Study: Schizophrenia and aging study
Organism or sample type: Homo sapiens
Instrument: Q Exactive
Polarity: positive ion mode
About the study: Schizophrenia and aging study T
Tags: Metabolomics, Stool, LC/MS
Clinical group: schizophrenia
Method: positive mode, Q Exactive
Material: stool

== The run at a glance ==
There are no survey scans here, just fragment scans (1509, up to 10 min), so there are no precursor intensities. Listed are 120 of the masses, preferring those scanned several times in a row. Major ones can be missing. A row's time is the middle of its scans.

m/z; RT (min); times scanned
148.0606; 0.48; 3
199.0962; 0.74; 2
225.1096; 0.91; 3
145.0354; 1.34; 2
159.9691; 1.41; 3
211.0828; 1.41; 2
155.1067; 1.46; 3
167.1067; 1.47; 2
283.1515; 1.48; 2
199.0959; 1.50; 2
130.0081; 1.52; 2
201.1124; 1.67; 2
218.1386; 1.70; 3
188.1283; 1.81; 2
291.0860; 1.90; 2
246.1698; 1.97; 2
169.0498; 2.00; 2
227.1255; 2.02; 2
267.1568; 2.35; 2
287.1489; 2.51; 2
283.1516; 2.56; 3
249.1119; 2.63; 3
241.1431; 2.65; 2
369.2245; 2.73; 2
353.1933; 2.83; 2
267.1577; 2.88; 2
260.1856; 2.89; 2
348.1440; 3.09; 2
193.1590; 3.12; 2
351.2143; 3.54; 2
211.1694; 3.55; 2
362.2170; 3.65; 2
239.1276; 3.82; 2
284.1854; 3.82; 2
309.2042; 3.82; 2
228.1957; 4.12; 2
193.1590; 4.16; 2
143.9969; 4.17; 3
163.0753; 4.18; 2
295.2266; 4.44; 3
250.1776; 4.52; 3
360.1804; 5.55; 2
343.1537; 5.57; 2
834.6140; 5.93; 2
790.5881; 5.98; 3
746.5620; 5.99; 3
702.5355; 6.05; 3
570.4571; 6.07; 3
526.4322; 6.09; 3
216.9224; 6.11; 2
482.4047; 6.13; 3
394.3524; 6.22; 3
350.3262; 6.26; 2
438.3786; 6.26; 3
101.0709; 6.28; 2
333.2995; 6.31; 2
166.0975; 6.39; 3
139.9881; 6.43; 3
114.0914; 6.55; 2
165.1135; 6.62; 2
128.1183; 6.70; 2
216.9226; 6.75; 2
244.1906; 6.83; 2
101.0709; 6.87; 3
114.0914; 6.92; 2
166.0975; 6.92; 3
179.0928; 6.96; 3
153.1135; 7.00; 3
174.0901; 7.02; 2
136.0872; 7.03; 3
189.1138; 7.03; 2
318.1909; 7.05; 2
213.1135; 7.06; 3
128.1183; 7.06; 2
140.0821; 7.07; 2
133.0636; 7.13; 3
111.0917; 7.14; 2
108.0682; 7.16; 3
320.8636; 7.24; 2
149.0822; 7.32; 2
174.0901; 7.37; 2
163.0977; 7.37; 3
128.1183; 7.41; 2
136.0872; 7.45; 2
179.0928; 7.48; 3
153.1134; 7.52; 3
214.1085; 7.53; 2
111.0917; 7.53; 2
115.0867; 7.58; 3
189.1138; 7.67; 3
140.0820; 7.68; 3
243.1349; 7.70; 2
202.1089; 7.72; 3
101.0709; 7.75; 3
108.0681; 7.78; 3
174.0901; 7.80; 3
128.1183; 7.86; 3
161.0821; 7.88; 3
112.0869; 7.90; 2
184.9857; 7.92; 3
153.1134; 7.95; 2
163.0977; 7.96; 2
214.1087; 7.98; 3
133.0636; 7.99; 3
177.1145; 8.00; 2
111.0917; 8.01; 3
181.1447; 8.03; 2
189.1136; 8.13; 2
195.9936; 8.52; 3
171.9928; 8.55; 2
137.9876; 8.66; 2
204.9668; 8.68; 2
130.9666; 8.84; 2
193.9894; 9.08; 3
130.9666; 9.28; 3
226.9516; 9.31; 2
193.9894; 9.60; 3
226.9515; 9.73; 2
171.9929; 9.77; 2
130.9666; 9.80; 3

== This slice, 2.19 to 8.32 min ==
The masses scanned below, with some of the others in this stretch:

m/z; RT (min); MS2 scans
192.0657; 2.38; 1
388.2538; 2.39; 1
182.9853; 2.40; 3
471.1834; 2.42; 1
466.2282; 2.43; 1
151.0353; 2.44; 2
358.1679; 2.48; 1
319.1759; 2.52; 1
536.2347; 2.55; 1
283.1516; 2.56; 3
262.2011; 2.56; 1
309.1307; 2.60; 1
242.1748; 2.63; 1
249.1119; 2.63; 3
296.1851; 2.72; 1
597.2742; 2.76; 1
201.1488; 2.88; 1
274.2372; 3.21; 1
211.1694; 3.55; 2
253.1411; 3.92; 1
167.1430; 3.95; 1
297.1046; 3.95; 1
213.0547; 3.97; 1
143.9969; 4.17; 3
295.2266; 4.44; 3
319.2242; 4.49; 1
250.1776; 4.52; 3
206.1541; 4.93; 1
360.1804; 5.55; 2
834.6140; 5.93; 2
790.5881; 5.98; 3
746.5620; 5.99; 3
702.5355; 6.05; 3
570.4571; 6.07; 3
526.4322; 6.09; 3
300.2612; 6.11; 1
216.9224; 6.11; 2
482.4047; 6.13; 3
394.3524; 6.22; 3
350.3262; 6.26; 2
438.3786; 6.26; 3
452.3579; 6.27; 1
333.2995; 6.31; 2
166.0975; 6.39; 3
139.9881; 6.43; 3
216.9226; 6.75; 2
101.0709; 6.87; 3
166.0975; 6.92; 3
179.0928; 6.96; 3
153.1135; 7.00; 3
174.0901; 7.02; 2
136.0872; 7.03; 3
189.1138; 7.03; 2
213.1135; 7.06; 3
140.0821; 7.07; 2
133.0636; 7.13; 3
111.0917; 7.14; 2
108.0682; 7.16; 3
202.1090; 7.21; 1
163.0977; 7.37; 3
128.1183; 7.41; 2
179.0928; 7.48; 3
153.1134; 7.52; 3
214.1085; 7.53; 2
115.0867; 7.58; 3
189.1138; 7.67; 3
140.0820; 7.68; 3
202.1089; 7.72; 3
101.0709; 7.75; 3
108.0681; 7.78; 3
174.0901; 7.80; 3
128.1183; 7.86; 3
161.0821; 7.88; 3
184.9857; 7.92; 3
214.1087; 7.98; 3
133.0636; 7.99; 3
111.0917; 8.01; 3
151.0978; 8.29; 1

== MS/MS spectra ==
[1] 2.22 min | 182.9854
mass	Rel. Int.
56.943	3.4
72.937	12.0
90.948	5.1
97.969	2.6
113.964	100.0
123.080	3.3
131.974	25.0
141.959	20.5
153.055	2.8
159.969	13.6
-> Reads as inorganic or metal-containing ion.

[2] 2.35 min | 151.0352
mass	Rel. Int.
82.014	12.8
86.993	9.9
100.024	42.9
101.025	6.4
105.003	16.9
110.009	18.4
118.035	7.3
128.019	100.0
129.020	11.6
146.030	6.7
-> Likely magnesium adduct ion: MgC5H7N2O2+.

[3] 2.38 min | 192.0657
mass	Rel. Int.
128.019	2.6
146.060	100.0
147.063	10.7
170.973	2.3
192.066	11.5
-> [M+H]+ of C10H9NO3; best candidate, uncertain: 5-hydroxyindole-3-acetic acid, O=C(O)Cc1c[nH]c2ccc(O)cc12. Class: Indoles and derivatives.
Annotated peaks:
  m/z 146.060 C9H8NO+ (loss of CH2O2)
  m/z 192.066 precursor
Structure candidates for C10H9NO3 [M+H]+, most likely first:
  5-hydroxyindole-3-acetic acid, O=C(O)Cc1c[nH]c2ccc(O)cc12 (0.56)
  (2-oxo-2,3-dihydro-1H-indol-3-yl)acetic acid, O=C(O)CC1C(O)=Nc2ccccc21 (0.07)
  not listed (0.37)

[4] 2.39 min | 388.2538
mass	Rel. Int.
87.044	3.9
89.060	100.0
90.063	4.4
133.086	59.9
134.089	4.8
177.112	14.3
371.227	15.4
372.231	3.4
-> [M+NH4]+ of C16H34O9, probably Octaethylene glycol, OCCOCCOCCOCCOCCOCCOCCOCCO. Class: Organooxygen compounds.
Annotated peaks:
  m/z 89.060 C4H9O2+ (piece *CCOCCO)
  m/z 133.086 C6H13O3+ (piece *CCOCCOCCO)
  m/z 177.112 C8H17O4+ (piece *CCOCCOCCOCCO)
  m/z 371.227 C16H35O9+ (loss of NH3)
Structure candidates for C16H34O9 [M+NH4]+, most likely first:
  Octaethylene glycol, OCCOCCOCCOCCOCCOCCOCCOCCO (0.90)
  not listed (0.10)

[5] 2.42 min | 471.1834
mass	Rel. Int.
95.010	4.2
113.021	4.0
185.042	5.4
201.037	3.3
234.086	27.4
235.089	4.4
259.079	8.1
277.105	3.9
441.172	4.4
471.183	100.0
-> Likely formula C20H32O11 ([M+Na]+, ion C20H32NaO11+). Class: Benzene and substituted derivatives.
Annotated peaks:
  m/z 95.010 C3H4NaO2+
  m/z 113.021 C3H6NaO3+
  m/z 185.042 C6H10NaO5+
  m/z 201.037 C6H10NaO6+
  m/z 234.086 C11H15NaO4+•
  m/z 259.079 C9H16NaO7+
  m/z 277.105 C13H18NaO5+ (loss of C7H14O6)
  m/z 441.172 C19H30NaO10+ (loss of CH2O)
  m/z 471.183 precursor
Structure candidates for C20H32O11 [M+Na]+, most likely first:
  COc1cc(CCCO)cc(OC)c1OC(CO)COC1OC(CO)C(O)C(O)C1O (in silico) (0.19)
  COc1cc(OC(CO)COC2OC(CO)C(O)C(O)C2O)c(OC)cc1CCCO (0.13)
  not listed (0.68)

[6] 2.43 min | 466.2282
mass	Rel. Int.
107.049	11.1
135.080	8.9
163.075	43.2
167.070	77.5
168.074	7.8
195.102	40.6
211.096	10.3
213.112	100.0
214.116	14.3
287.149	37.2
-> Appears at about the same time as scan 5, and the two masses fit one molecule, C20H32O11, as [M+Na]+ there and [M+NH4]+ here. So this ion is probably C20H36NO11+.
Annotated peaks:
  m/z 107.049 C7H7O+
  m/z 135.080 C9H11O+
  m/z 163.075 C10H11O2+
  m/z 167.070 C9H11O3+
  m/z 195.102 C11H15O3+
  m/z 211.096 C11H15O4+
  m/z 213.112 C11H17O4+
  m/z 287.149 C14H23O6+ (loss of C6H13NO5)
Structure candidates for C20H32O11 [M+NH4]+, most likely first:
  COc1cc(CCCO)cc(OC)c1OC(CO)COC1OC(CO)C(O)C(O)C1O (in silico) (0.14)
  COc1cc(OC(CO)COC2OC(CO)C(O)C(O)C2O)c(OC)cc1CCCO (0.06)
  not listed (0.80)

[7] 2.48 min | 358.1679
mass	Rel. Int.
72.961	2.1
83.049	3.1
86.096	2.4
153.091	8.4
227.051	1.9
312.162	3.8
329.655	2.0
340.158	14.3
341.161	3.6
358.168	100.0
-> Mass differences fit H2O to 340.158, CH2O2 to 312.162. Fragments with one fitting formula: 86.096 C5H12N+, 83.049 C5H7O+. Candidate ion formulas, none certain: C17H28NO5S+ 0.47. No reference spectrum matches.

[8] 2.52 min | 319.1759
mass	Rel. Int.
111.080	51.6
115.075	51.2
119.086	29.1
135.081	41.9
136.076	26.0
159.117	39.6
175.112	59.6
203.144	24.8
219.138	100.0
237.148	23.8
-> Likely formula C15H26O7 ([M+H]+, ion C15H27O7+).
Annotated peaks:
  m/z 111.080 C7H11O+
  m/z 115.075 C6H11O2+
  m/z 119.086 C9H11+
  m/z 135.081 C9H11O+
  m/z 159.117 C12H15+
  m/z 175.112 C12H15O+
  m/z 203.144 C14H19O+
  m/z 219.138 C14H19O2+
  m/z 237.148 C14H21O3+

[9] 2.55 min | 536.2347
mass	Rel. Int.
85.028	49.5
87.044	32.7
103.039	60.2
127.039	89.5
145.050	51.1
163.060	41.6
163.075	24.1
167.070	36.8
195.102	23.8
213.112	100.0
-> Likely formula C23H34O13 ([M+NH4]+, ion C23H38NO13+).
Annotated peaks:
  m/z 85.028 C4H5O2+
  m/z 87.044 C4H7O2+
  m/z 103.039 C4H7O3+
  m/z 127.039 C6H7O3+
  m/z 145.050 C6H9O4+
  m/z 163.060 C6H11O5+
  m/z 163.075 C10H11O2+
  m/z 167.070 C9H11O3+
  m/z 195.102 C11H15O3+
  m/z 213.112 C11H17O4+

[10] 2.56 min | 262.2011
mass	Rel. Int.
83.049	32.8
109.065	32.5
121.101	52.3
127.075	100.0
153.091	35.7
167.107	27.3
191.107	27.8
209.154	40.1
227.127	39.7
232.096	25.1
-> Likely formula C13H24O4 ([M+NH4]+, ion C13H28NO4+).
Annotated peaks:
  m/z 83.049 C5H7O+
  m/z 109.065 C7H9O+
  m/z 121.101 C9H13+
  m/z 127.075 C7H11O2+
  m/z 167.107 C10H15O2+
  m/z 209.154 C13H21O2+ (loss of 2 H2O + NH3)

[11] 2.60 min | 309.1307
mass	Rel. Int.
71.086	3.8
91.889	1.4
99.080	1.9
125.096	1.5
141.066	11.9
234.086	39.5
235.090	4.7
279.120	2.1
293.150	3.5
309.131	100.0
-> Likely formula C14H22O6 ([M+Na]+, ion C14H22NaO6+). Class: Benzene and substituted derivatives.
Annotated peaks:
  m/z 71.086 C5H11+
  m/z 99.080 C6H11O+
  m/z 234.086 C11H15NaO4+•
  m/z 279.120 C13H20NaO5+ (loss of CH2O)
  m/z 309.131 precursor
Structure candidates for C14H22O6 [M+Na]+, most likely first:
  COc1cc(CCCO)cc(OC)c1OC(CO)CO (0.30)
  not listed (0.70)

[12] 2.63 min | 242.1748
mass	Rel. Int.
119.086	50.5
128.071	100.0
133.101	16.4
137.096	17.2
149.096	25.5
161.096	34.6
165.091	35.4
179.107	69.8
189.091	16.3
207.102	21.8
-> Ion formula probably C13H24NO3+.
Annotated peaks:
  m/z 119.086 C9H11+
  m/z 128.071 C6H10NO2+ (loss of C7H14O)
  m/z 133.101 C10H13+
  m/z 137.096 C9H13O+ (loss of C4H11NO2)
  m/z 149.096 C10H13O+
  m/z 161.096 C11H13O+
  m/z 165.091 C10H13O2+
  m/z 179.107 C11H15O2+

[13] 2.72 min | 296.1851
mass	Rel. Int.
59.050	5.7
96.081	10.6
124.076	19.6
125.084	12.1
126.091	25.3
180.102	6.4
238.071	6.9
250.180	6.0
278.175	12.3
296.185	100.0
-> Composition C16H26NO4+; not identified further.
Annotated peaks:
  m/z 59.050 C3H7O+
  m/z 96.081 C6H10N+
  m/z 124.076 C7H10NO+ (loss of C9H16O3)
  m/z 126.091 C7H12NO+ (loss of C9H14O3)
  m/z 180.102 C10H14NO2+ (loss of C6H12O2)
  m/z 250.180 C15H24NO2+ (loss of CH2O2)
  m/z 278.175 C16H24NO3+ (loss of H2O)
  m/z 296.185 precursor

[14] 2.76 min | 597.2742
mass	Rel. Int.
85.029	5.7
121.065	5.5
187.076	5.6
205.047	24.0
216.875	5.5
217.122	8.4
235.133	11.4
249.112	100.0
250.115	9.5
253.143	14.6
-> Composition C26H45O15+; not identified further. Another ion of the same compound would help confirm this.
Annotated peaks:
  m/z 85.029 C4H5O2+
  m/z 121.065 C8H9O+
  m/z 187.076 C12H11O2+
  m/z 217.122 C14H17O2+
  m/z 235.133 C14H19O3+
  m/z 249.112 C14H17O4+
  m/z 253.143 C14H21O4+

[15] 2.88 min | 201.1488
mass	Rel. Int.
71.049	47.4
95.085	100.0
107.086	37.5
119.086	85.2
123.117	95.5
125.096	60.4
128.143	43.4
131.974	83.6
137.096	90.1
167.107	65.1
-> Likely formula C11H20O3 ([M+H]+, ion C11H21O3+).
Annotated peaks:
  m/z 71.049 C4H7O+ (loss of C7H14O2)
  m/z 95.085 C7H11+ (loss of C4H10O3)
  m/z 107.086 C8H11+
  m/z 119.086 C9H11+
  m/z 123.117 C9H15+ (loss of C2H6O3)
  m/z 125.096 C8H13O+ (loss of C3H8O2)
  m/z 137.096 C9H13O+
  m/z 167.107 C10H15O2+

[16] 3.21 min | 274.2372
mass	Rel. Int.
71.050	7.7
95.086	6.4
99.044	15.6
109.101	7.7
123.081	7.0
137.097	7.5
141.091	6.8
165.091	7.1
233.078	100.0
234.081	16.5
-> Fragments with one fitting formula: 71.050 C4H7O+. Formula: undetermined. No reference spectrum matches.

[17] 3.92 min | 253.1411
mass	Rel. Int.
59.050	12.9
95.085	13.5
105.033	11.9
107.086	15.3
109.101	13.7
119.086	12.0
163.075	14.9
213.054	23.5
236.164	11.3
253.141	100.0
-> Likely formula C12H22O4 ([M+Na]+, ion C12H22NaO4+). Another ion of the same compound would help confirm this.
Annotated peaks:
  m/z 59.050 C3H7O+ (loss of C9H15NaO3)
  m/z 95.085 C7H11+ (loss of C5H11NaO4)
  m/z 105.033 C7H5O+
  m/z 107.086 C8H11+
  m/z 109.101 C8H13+ (loss of C4H9NaO4)
  m/z 119.086 C9H11+
  m/z 253.141 precursor

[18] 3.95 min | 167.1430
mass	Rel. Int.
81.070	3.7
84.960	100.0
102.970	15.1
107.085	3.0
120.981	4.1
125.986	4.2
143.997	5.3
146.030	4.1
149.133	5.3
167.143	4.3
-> Composition C11H19O+; not identified further. Much of the strong signal is not assigned to this ion.

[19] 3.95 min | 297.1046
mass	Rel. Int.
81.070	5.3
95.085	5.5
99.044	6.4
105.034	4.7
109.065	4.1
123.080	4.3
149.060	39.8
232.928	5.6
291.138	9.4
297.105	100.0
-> Fragments with one fitting formula: 109.065 C7H9O+, 99.044 C5H7O2+, 95.085 C7H11+, 81.070 C6H9+. Formula: undetermined. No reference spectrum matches.

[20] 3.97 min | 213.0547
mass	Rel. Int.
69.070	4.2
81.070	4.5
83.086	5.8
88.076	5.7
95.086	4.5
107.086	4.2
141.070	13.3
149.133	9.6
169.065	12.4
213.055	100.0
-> Tentatively urolithin B, O=c1oc2cc(O)ccc2c2ccccc12 or a related isomer (C13H8O3, [M+H]+).

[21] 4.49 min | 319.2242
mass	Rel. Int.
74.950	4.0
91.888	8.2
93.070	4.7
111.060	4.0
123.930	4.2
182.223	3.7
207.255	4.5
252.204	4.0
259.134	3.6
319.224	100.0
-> Composition C18H32NaO3+; not identified further. Another ion of the same compound would help confirm this.

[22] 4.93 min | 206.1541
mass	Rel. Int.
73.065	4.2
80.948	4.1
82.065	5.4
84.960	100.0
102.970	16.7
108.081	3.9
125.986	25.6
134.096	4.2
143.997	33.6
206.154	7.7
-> Ion formula probably C13H20NO+. Much of the strong signal is not assigned to this ion.

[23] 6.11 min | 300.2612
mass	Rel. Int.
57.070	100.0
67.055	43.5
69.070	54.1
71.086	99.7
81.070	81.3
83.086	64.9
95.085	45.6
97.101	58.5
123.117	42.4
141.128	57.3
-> Likely formula C18H34O3 ([M+H]+, ion C18H35O3+). Class: Fatty Acyls. The selected precursor is its M+1 isotope peak.

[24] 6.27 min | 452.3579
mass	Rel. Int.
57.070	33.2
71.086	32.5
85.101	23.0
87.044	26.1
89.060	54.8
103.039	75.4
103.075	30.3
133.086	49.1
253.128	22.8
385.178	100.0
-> Likely formula C23H46O7 ([M+NH4]+, ion C23H50NO7+). Class: Carboxylic acids and derivatives.
Annotated peaks:
  m/z 57.070 C4H9+
  m/z 71.086 C5H11+
  m/z 85.101 C6H13+
  m/z 87.044 C4H7O2+
  m/z 89.060 C4H9O2+
  m/z 103.039 C4H7O3+
  m/z 103.075 C5H11O2+
  m/z 133.086 C6H13O3+
  m/z 253.128 C10H21O7+ (loss of C13H29N)

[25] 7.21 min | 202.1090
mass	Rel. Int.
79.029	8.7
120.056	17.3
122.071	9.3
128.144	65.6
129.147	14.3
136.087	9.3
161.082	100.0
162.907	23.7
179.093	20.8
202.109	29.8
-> Composition C10H12N5+; not identified further.

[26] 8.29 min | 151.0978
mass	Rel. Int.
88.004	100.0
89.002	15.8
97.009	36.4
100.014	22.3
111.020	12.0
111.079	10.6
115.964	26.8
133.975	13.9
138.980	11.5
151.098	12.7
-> Composition C7H11N4+; not identified further. A better scan would help confirm this. Much of the strong signal is not assigned to this ion.

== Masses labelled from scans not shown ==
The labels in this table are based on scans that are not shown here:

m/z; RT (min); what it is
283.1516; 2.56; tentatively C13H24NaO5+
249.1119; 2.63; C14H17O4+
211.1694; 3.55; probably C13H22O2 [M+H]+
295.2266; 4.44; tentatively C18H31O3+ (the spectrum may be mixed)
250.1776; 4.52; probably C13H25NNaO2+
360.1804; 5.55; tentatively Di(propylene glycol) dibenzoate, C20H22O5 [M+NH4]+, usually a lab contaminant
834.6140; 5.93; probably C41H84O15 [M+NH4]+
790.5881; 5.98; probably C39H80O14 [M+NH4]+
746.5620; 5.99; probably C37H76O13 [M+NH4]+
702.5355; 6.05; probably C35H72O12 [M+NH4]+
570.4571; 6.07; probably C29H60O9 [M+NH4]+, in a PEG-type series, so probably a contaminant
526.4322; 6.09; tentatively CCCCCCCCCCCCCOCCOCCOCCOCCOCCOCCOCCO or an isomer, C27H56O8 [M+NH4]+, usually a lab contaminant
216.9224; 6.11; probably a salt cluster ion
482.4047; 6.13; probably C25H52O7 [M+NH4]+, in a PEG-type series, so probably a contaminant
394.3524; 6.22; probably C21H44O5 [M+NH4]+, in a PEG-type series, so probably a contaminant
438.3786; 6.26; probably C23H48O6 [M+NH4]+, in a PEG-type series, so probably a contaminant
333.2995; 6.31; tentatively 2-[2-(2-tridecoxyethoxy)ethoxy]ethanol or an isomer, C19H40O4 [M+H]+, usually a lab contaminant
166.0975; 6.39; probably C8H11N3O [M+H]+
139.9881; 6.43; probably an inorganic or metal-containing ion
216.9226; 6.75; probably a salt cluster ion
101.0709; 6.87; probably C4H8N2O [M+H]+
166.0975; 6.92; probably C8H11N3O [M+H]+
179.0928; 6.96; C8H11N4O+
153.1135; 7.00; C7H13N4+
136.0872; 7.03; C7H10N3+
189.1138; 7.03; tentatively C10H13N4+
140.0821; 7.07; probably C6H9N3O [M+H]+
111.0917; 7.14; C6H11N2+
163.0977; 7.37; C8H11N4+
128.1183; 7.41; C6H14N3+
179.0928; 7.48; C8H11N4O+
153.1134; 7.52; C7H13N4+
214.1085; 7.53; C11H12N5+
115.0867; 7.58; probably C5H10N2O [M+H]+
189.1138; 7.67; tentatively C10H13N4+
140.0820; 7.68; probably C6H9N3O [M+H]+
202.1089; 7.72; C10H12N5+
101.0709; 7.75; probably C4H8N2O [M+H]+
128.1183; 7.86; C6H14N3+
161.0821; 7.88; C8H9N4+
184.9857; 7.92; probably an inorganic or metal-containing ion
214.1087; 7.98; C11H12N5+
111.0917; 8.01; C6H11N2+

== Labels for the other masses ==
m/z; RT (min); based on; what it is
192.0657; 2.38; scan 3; tentatively 5-hydroxyindole-3-acetic acid, C10H9NO3 [M+H]+
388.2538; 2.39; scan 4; likely Octaethylene glycol, C16H34O9 [M+NH4]+, usually a lab contaminant
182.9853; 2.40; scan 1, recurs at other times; probably an inorganic or metal-containing ion (perhaps background, or a peak's tail)
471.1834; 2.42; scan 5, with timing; probably [M+Na]+ of the molecule that gives 466.2282 (C20H32O11)
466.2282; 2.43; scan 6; probably C20H32O11 [M+NH4]+
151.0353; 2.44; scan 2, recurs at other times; probably a magnesium adduct ion (perhaps background, or a peak's tail)
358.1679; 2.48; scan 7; no label
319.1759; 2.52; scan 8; probably C15H26O7 [M+H]+
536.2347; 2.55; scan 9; probably C23H34O13 [M+NH4]+
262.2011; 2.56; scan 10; probably C13H24O4 [M+NH4]+
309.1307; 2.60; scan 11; probably C14H22O6 [M+Na]+
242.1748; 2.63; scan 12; tentatively C13H24NO3+
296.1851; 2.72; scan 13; C16H26NO4+
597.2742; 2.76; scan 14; probably C26H45O15+
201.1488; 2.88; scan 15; probably C11H20O3 [M+H]+
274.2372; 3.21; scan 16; no label
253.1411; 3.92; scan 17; probably C12H22O4 [M+Na]+
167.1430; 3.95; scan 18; probably C11H19O+ (the spectrum may be mixed)
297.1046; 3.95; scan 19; no label
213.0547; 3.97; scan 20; tentatively urolithin B or an isomer, C13H8O3 [M+H]+
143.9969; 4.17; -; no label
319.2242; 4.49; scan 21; probably C18H32NaO3+
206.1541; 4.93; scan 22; tentatively C13H20NO+ (the spectrum may be mixed)
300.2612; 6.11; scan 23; perhaps an isotope peak of C18H35O3+
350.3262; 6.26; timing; probably [M+NH4]+ of the molecule that gives 333.2995 (tentatively 2-[2-(2-tridecoxyethoxy)ethoxy]ethanol or an isomer), usually a lab contaminant
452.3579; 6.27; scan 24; probably C23H46O7 [M+NH4]+
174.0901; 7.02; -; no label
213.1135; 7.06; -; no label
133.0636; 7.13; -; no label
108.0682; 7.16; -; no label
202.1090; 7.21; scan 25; probably C10H12N5+
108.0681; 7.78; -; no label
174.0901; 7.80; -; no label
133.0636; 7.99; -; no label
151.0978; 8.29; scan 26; probably C7H11N4+ (the spectrum may be mixed)

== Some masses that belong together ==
- At 2.43 min, 2 masses probably come from one molecule, C20H32O11: 466.2282 [M+NH4]+ and 471.1834 [M+Na]+.
- At 6.31 min, 2 masses probably come from one molecule, tentatively 2-[2-(2-tridecoxyethoxy)ethoxy]ethanol or an isomer (C19H40O4), usually a lab contaminant: 333.2995 [M+H]+ and 350.3262 [M+NH4]+.